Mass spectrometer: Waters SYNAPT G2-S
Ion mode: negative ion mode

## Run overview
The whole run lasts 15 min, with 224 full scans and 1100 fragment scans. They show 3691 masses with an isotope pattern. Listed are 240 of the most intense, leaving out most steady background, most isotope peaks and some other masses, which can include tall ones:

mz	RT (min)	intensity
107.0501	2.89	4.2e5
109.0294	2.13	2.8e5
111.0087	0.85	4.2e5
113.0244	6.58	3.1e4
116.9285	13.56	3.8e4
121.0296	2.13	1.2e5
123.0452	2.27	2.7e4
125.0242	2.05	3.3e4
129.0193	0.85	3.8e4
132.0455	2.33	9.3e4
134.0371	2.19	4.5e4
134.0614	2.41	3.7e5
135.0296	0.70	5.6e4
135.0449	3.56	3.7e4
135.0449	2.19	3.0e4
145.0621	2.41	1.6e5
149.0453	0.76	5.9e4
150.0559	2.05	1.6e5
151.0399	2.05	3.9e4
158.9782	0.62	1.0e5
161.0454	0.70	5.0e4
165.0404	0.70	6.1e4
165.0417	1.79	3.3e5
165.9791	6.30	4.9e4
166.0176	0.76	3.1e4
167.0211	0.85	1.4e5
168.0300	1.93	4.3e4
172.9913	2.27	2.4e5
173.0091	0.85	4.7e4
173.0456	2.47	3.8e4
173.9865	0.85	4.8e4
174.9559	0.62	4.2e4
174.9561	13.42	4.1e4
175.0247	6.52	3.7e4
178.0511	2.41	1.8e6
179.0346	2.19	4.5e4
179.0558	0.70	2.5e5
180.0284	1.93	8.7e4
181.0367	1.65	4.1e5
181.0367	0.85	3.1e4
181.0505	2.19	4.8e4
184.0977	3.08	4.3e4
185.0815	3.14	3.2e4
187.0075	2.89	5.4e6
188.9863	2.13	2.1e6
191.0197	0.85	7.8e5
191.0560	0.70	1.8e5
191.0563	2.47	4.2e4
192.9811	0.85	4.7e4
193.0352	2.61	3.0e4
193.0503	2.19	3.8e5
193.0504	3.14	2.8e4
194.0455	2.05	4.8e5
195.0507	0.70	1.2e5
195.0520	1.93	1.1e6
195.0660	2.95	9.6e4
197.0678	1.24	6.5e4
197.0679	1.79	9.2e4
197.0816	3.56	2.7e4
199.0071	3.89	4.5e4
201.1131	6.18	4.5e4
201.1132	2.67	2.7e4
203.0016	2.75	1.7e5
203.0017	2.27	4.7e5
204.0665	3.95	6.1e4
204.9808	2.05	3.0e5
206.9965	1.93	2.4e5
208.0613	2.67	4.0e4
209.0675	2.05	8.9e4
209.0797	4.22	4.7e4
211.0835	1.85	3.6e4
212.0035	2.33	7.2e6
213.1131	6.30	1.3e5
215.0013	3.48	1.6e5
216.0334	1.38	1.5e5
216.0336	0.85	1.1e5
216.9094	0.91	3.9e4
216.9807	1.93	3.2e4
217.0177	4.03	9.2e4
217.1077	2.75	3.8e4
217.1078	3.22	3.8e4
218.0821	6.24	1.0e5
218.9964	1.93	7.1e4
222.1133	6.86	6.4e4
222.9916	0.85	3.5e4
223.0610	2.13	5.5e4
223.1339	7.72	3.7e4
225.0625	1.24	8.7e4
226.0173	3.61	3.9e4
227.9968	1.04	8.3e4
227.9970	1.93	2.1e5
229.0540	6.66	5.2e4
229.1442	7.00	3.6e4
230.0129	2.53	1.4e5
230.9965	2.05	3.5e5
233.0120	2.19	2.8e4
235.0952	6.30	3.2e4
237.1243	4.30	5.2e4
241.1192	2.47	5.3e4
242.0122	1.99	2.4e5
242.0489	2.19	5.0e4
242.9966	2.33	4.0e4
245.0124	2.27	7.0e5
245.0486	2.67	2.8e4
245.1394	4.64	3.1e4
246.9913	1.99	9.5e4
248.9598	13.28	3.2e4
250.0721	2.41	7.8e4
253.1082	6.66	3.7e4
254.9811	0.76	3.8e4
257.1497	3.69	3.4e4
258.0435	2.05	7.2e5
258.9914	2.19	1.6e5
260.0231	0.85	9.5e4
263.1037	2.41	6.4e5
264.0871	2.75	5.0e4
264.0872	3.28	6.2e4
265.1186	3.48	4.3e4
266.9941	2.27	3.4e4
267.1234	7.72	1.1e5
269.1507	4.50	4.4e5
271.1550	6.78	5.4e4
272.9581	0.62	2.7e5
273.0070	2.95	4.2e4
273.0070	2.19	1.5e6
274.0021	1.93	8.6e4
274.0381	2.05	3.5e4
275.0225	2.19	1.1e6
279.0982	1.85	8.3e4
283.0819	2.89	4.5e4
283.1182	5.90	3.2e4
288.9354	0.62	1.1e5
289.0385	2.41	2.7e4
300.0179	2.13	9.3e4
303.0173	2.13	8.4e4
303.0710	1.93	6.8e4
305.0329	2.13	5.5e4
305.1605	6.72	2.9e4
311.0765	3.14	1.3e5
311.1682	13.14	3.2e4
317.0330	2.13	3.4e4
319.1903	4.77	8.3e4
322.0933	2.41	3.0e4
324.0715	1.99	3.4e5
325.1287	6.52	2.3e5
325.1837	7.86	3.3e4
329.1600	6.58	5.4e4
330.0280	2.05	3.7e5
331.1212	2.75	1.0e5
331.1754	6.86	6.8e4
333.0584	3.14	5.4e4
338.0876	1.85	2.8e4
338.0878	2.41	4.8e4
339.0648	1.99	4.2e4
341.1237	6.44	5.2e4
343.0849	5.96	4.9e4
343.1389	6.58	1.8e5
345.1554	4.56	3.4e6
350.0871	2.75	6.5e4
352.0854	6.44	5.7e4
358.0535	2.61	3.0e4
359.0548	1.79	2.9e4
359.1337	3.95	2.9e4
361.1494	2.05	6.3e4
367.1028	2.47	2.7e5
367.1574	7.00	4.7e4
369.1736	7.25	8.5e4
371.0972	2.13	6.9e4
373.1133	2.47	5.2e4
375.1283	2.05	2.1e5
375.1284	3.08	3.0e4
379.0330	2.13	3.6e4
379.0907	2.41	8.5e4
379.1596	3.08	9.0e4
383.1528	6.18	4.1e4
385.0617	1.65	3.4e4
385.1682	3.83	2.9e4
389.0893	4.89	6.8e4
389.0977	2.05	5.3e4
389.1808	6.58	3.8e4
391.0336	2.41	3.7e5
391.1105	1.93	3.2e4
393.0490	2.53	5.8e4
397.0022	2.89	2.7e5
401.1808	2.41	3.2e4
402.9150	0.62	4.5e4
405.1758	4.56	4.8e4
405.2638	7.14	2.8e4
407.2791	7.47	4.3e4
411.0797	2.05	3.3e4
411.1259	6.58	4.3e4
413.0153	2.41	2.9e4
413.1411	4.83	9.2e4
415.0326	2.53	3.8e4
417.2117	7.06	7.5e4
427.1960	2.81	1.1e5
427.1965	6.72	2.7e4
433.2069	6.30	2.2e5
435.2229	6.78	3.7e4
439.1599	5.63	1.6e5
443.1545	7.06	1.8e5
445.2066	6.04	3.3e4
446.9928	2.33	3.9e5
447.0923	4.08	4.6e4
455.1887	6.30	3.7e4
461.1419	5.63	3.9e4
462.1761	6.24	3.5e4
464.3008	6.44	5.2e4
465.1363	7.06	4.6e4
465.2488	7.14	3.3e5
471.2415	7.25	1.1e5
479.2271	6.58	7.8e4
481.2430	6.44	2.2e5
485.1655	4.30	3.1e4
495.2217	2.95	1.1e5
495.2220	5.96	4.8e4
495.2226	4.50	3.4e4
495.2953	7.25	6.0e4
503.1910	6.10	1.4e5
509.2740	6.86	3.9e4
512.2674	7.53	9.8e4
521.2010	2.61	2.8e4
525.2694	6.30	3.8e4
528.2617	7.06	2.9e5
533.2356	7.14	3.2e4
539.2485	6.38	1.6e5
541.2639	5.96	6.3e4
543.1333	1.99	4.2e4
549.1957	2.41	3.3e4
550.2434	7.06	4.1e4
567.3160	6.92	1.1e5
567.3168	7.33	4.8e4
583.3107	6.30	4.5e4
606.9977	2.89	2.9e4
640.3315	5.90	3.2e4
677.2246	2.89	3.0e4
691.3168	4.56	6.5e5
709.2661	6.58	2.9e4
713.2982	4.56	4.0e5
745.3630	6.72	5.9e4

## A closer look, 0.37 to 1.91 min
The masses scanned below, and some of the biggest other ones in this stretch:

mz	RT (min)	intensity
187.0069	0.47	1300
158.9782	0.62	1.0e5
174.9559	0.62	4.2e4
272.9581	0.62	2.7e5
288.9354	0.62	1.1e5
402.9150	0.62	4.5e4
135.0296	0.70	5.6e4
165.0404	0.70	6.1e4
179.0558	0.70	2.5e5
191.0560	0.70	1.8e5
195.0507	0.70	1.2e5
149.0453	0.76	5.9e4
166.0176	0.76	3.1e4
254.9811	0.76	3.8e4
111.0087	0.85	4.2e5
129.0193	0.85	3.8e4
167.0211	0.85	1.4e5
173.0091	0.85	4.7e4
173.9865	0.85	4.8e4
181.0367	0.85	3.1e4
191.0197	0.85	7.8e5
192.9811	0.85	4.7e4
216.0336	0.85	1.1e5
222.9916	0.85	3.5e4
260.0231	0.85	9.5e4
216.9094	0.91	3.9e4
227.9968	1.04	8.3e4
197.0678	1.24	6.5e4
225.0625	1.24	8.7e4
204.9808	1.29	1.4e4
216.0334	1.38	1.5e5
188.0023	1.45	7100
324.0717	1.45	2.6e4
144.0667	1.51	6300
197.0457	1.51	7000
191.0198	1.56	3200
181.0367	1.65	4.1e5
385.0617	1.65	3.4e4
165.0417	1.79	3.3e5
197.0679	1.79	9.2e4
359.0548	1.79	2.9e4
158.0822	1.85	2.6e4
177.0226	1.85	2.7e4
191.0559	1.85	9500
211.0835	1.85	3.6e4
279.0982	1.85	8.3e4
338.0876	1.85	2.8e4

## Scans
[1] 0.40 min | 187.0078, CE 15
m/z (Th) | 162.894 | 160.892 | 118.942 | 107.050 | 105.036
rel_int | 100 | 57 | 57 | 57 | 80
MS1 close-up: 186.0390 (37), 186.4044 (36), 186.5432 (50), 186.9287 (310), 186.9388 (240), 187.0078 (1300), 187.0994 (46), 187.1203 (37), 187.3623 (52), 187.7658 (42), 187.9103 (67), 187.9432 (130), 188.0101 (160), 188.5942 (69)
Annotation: Ion formula C7H7O4S-; adduct and structure open. A better scan would help confirm this. Much of the strong signal is not assigned to this ion.

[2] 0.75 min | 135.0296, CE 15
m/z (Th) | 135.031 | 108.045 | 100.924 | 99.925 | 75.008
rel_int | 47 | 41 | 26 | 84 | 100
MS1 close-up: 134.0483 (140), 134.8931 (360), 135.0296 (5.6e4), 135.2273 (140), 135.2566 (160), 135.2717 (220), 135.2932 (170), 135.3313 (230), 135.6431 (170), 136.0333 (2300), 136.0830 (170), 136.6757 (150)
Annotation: Ion formula C4H7O5-; adduct and structure open. Much of the strong signal is not assigned to this ion.

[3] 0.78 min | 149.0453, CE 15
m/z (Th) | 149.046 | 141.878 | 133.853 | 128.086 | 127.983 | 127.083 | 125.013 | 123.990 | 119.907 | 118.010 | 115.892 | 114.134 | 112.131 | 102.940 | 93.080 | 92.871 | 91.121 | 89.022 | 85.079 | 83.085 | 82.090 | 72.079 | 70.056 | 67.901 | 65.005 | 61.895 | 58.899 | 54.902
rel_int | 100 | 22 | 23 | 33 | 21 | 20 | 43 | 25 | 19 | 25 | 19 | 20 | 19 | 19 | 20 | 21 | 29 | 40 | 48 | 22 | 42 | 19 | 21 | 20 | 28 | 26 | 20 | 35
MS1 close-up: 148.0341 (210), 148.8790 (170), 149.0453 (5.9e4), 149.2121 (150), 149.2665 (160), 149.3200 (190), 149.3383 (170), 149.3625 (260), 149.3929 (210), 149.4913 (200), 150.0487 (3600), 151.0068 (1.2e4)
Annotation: Best ion formula, uncertain: C5H9O5-. Much of the strong signal is not assigned to this ion.

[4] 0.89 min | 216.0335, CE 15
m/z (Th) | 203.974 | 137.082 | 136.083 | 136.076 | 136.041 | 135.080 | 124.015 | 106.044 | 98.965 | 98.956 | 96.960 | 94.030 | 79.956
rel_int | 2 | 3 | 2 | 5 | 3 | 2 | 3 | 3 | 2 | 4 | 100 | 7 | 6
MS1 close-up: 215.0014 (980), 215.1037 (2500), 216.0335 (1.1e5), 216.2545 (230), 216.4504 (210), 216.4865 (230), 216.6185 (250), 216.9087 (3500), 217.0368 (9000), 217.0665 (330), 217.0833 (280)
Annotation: Best ion formula, uncertain: C8H10NO4S-.
Peak assignments: 94.030: C5H4NO- | 96.960: HO4S- | 136.076: C8H10NO- (loss of SO3)

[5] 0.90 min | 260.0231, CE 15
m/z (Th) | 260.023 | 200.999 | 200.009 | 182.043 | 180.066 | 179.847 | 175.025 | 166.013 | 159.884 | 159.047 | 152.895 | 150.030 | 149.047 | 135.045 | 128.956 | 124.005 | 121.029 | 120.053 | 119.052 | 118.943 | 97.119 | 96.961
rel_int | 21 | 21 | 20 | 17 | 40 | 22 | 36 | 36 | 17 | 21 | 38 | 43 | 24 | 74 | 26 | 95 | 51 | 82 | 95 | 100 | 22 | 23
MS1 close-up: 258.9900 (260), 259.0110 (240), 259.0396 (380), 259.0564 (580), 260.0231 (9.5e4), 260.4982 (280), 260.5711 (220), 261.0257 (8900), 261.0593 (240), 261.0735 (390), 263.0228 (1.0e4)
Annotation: Best ion formula, uncertain: C9H10NO6S-. A better scan would help confirm this. Much of the strong signal is not assigned to this ion.

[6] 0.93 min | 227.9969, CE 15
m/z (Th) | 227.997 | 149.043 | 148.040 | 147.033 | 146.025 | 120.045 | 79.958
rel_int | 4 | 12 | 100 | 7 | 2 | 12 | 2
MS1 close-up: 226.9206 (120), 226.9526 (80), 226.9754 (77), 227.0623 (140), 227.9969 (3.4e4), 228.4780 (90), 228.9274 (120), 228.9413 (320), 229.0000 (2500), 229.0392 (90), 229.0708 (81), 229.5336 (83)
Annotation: C8H6NO5S-; most likely C8H7NO5S as [M-H]-. No structure assigned.
Structure candidates for C8H7NO5S [M-H]-, most likely first: 22% (2-oxo-1,3-dihydroindol-5-yl) hydrogen sulfate, O=C1Cc2cc(OS(=O)(=O)O)ccc2N1 | 7% (5-hydroxy-1H-indol-6-yl) hydrogen sulfate, O=S(=O)(O)Oc1cc2[nH]ccc2cc1O | 4% O=C1Cc2ccc(OS(=O)(=O)O)cc2N1 (in silico) | 67% something else
Peak assignments: 120.045: C7H6NO- | 148.040: C8H6NO2- (loss of SO3) | 227.997: precursor

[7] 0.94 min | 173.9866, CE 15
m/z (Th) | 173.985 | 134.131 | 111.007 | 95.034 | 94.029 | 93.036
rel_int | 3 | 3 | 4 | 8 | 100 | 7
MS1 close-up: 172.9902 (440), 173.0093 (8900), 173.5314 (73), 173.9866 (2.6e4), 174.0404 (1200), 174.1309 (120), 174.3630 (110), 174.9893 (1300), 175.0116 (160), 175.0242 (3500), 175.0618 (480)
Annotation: C5H4NO4S-; most likely C5H5NO4S as [M-H]-. No structure assigned.
Peak assignments: 94.029: C5H4NO- (loss of SO3) | 173.985: precursor

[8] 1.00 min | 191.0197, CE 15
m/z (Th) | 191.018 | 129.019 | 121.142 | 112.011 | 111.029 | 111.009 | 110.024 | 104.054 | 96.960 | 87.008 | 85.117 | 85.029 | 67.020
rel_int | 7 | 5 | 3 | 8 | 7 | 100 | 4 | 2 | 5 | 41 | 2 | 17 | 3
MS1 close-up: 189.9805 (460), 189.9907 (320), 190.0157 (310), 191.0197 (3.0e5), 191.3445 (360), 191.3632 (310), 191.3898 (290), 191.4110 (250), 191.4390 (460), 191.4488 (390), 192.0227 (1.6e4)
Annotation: C6H8O7, [M-H]-: Citric acid or an isomer (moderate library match). O=C(O)CC(O)(CC(=O)O)C(=O)O.
Peak assignments: 85.029: C4H5O2- | 87.008: C3H3O3- | 111.009: C5H3O3- (loss of CH4O4) | 129.019: C5H5O4- (loss of CH2O3)

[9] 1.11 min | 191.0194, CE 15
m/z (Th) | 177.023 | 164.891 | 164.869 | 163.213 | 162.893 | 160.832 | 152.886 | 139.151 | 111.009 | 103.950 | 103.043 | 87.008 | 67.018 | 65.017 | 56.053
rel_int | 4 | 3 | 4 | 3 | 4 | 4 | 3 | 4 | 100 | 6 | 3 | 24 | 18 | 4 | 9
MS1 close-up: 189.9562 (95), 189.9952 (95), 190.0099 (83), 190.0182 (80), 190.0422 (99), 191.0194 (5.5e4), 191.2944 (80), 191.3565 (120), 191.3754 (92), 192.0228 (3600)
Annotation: Citric acid, O=C(O)CC(O)(CC(=O)O)C(=O)O or a close isomer (C6H8O7, [M-H]-). Class: Carboxylic acids and derivatives.
Structure candidates for C6H8O7 [M-H]-, most likely first: 44% Citric acid, O=C(O)CC(O)(CC(=O)O)C(=O)O | 5% 2-(dioxiran-3-ylmethyl)-2-hydroxybutanedioic acid, O=C(O)CC(O)(CC1OO1)C(=O)O | 51% something else
Peak assignments: 87.008: C3H3O3- | 111.009: C5H3O3- (loss of CH4O4)

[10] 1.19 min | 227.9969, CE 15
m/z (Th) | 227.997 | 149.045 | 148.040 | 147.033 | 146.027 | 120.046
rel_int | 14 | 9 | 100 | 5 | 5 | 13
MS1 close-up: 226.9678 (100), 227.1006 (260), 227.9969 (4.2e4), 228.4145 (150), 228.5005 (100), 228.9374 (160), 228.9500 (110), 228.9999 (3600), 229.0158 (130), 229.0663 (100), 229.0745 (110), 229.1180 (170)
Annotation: Ion formula C8H6NO5S-; adduct and structure open.
Peak assignments: 120.046: C7H6NO- | 148.040: C8H6NO2- (loss of SO3) | 227.997: precursor

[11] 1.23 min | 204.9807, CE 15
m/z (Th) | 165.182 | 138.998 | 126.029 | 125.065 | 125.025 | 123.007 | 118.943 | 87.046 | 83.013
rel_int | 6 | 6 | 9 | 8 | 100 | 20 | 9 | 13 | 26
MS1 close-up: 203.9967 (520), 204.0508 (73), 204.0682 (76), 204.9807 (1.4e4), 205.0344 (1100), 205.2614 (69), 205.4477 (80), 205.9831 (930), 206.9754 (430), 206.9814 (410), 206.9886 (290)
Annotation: C6H5O6S-; most likely C6H6O6S as [M-H]-. No structure assigned. A better scan would help confirm this.
Peak assignments: 83.013: C4H3O2- | 125.025: C6H5O3- (loss of SO3)

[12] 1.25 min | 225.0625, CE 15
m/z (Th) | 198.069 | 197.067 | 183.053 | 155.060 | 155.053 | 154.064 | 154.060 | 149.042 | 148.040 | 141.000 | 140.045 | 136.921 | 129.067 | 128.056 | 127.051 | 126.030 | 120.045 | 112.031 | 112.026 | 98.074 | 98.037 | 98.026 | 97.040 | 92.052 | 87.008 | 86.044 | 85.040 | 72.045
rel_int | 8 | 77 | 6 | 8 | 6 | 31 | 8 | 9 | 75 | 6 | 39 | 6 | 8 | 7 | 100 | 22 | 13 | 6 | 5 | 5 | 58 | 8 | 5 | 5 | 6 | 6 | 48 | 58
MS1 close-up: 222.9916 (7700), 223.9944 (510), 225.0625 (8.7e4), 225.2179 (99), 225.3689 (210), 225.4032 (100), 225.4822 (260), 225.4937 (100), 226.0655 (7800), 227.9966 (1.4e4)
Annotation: Tentatively 5-Acetylamino-6-formylamino-3-methyluracil, CC(=O)Nc1c(NC=O)[nH]c(=O)n(C)c1=O or a related isomer (C8H10N4O4, [M-H]-). Class: Organonitrogen compounds.
Structure candidates for C8H10N4O4 [M-H]-, most likely first: 38% 5-Acetylamino-6-formylamino-3-methyluracil, CC(=O)Nc1c(NC=O)[nH]c(=O)n(C)c1=O | 62% something else
Peak assignments: 72.045: C3H6NO- | 85.040: C3H5N2O- | 92.052: C6H6N- | 97.040: C4H5N2O- | 98.026: C4H4NO2- | 98.037: C3H4N3O- | 120.045: C7H6NO- | 126.030: C4H4N3O2- (loss of C4H5NO2) | 127.051: C5H7N2O2- (loss of C3H2N2O2) | 129.067: C5H9N2O2- (loss of C3N2O2) | 140.045: C5H6N3O2- (loss of C3H3NO2) | 154.064: C6H8N3O2- (loss of C2HNO2) | 183.053: C6H7N4O3- (loss of C2H2O) | 197.067: C7H9N4O3- (loss of CO)

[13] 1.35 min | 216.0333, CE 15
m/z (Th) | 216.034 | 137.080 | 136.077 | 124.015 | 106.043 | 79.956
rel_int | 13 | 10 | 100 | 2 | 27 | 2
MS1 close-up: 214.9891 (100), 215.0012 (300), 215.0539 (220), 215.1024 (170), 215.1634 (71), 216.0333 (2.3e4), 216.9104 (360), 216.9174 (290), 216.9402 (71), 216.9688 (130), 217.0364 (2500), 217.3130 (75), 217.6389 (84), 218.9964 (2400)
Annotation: C8H10NO4S-; most likely C8H11NO4S as [M-H]-. No structure assigned. Class: Organic sulfuric acids and derivatives.
Structure candidates for C8H11NO4S [M-H]-, most likely first: 17% Tyramine O-sulfate, NCCc1ccc(OS(=O)(=O)O)cc1 | 12% m-tyramine sulfate, NCCc1cccc(OS(=O)(=O)O)c1 | 5% CNCc1cccc(OS(=O)(=O)O)c1 (in silico) | 66% something else
Peak assignments: 136.077: C8H10NO- (loss of SO3) | 216.034: precursor

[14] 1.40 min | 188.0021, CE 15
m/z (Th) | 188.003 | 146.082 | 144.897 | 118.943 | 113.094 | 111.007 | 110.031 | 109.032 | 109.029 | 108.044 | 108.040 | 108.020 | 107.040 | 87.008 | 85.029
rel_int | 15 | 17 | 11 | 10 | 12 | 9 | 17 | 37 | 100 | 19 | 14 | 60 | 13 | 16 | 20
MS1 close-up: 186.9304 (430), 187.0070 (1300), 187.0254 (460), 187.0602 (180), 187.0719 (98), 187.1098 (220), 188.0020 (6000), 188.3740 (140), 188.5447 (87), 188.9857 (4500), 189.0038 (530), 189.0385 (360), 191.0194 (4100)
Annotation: Ion formula C6H6NO4S-; adduct and structure open. A better scan would help confirm this.

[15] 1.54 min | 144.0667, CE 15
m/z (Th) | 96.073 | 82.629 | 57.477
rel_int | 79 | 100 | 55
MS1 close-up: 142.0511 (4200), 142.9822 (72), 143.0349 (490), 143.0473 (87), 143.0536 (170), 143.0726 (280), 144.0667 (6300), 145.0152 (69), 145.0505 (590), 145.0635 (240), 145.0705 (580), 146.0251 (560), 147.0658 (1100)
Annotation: Ion formula C6H10NO3-; adduct and structure open. A better scan would help confirm this. Much of the strong signal is not assigned to this ion.

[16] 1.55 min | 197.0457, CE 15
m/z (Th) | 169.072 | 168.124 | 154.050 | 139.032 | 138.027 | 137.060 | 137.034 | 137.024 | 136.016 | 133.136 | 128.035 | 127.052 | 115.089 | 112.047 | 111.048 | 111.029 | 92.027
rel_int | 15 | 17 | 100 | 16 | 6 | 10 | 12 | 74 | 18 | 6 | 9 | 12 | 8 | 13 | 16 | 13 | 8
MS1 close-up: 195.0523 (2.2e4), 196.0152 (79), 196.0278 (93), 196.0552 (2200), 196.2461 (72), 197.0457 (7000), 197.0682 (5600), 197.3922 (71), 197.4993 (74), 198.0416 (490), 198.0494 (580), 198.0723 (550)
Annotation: Ion formula C9H9O5-; adduct and structure open. The spectrum may be mixed.

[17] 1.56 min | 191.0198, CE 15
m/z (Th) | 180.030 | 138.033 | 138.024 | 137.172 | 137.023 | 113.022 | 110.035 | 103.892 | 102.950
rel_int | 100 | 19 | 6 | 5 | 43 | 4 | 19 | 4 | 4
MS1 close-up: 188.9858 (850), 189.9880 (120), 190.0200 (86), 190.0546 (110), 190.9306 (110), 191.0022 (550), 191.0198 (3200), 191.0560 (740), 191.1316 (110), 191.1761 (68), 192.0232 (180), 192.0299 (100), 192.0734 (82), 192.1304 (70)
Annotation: Ion formula C6H7O7-; adduct and structure open. A better scan would help confirm this. Much of the strong signal is not assigned to this ion.

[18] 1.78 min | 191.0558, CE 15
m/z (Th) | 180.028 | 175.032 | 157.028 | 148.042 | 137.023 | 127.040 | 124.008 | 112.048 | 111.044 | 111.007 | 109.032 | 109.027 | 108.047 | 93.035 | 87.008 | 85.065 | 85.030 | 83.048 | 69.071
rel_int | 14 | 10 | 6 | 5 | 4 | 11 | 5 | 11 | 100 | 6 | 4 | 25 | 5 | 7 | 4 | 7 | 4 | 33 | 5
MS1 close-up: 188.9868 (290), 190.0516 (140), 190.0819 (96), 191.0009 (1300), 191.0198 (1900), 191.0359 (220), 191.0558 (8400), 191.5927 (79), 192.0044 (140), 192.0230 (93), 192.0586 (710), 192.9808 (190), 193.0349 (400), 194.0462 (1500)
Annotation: C7H11O6-; most likely C7H12O6 as [M-H]-. No structure assigned.
Structure candidates for C7H12O6 [M-H]-, most likely first: 9% Quinic acid, O=C(O)C1(O)CC(O)C(O)C(O)C1 | 4% 2-hydroxy-2-(2-hydroxypropyl)butanedioic acid, CC(O)CC(O)(CC(=O)O)C(=O)O (in silico) | 87% something else
Peak assignments: 69.071: C5H9- | 85.030: C4H5O2- | 85.065: C5H9O- | 87.008: C3H3O3- | 93.035: C6H5O- | 111.044: C6H7O2- (loss of CH4O4) | 127.040: C6H7O3- (loss of CH2O2 + H2O)

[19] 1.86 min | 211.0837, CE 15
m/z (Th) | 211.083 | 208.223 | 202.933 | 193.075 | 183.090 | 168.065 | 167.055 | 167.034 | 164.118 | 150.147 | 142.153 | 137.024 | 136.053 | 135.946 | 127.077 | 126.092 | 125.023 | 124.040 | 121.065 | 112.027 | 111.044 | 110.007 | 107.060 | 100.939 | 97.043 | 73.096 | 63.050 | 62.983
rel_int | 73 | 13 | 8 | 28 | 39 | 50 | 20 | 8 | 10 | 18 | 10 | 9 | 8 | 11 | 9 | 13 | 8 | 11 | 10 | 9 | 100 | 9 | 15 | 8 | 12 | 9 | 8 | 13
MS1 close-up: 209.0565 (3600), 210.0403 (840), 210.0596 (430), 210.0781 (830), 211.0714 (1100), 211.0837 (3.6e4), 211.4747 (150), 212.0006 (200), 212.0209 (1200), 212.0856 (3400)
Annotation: Formula candidates: C8H11N4O3-, score 0.78. Top candidate: [M-H]- of C8H12N4O3. Assuming C8H11N4O3-: assigned product ions: 183.090 C7H11N4O2-, 124.040 C6H6NO2-, 107.060 C6H7N2-. Neutral losses: CO to 183.090.

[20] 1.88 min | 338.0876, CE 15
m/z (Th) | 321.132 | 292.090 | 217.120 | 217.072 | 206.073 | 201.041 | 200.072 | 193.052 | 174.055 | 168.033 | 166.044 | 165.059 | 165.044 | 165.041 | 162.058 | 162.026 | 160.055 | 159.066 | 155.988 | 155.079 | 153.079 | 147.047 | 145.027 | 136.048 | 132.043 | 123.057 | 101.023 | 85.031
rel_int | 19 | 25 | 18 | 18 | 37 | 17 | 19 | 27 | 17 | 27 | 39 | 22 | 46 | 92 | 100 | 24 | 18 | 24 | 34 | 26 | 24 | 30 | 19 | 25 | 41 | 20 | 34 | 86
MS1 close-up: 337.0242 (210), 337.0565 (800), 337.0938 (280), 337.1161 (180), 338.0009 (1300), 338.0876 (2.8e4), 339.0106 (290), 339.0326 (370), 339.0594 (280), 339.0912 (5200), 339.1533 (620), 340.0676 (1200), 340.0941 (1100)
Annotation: Best ion formula, uncertain: C15H16NO8-. A better scan would help confirm this. Much of the strong signal is not assigned to this ion.

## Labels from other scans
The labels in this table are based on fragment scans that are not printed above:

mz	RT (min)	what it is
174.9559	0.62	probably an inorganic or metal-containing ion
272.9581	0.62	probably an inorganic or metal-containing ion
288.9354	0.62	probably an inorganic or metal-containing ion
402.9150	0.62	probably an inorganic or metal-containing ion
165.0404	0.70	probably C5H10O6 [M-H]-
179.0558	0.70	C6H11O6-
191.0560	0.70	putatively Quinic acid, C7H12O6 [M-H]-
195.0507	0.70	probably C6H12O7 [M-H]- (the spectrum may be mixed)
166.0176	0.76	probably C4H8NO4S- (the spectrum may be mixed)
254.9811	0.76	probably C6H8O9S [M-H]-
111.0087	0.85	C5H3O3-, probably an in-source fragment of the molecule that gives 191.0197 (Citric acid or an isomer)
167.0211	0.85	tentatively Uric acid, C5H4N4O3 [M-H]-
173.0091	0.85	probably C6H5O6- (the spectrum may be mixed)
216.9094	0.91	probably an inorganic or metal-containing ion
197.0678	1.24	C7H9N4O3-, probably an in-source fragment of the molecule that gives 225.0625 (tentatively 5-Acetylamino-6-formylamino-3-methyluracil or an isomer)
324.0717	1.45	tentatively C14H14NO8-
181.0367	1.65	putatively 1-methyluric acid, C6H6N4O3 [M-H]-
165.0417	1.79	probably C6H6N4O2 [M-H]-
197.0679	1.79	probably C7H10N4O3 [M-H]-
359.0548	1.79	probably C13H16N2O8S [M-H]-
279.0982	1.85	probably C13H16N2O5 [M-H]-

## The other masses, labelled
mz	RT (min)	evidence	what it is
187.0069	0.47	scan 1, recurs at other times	probably C7H7O4S- (the spectrum may be mixed) (perhaps background, or a peak's tail)
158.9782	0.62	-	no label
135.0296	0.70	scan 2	probably C4H7O5- (the spectrum may be mixed)
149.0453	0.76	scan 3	tentatively C5H9O5- (the spectrum may be mixed)
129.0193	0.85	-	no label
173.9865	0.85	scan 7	probably C5H5NO4S [M-H]-
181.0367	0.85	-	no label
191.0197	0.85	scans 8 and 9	Citric acid or an isomer, C6H8O7 [M-H]-
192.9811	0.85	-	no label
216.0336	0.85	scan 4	tentatively C8H10NO4S-
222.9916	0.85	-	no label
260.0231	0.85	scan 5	tentatively C9H10NO6S- (the spectrum may be mixed)
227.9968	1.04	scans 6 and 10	probably C8H7NO5S [M-H]-
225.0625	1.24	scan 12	tentatively 5-Acetylamino-6-formylamino-3-methyluracil or an isomer, C8H10N4O4 [M-H]-
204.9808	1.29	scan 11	probably C6H6O6S [M-H]-
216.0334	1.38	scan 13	probably C8H11NO4S [M-H]-
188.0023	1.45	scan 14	probably C6H6NO4S-
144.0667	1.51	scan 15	probably C6H10NO3- (the spectrum may be mixed)
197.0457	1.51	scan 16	probably C9H9O5- (the spectrum may be mixed)
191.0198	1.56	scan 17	probably C6H7O7- (the spectrum may be mixed)
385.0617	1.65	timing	probably [2M+Na-2H]- of the molecule that gives 181.0367 (putatively 1-methyluric acid)
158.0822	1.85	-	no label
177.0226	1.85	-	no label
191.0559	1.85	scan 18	probably C7H12O6 [M-H]-
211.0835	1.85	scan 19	no label
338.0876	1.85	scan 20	tentatively C15H16NO8- (the spectrum may be mixed)

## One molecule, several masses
- At 0.85 min, 2 masses probably come from one molecule, Citric acid or an isomer (C6H8O7): 191.0197 [M-H]- and 111.0087 fragment.
- At 1.24 min, 2 masses probably come from one molecule, tentatively 5-Acetylamino-6-formylamino-3-methyluracil or an isomer (C8H10N4O4): 225.0625 [M-H]- and 197.0678 fragment.
- At 1.65 min, 2 masses probably come from one molecule, putatively 1-methyluric acid (C6H6N4O3): 181.0367 [M-H]- and 385.0617 [2M+Na-2H]-.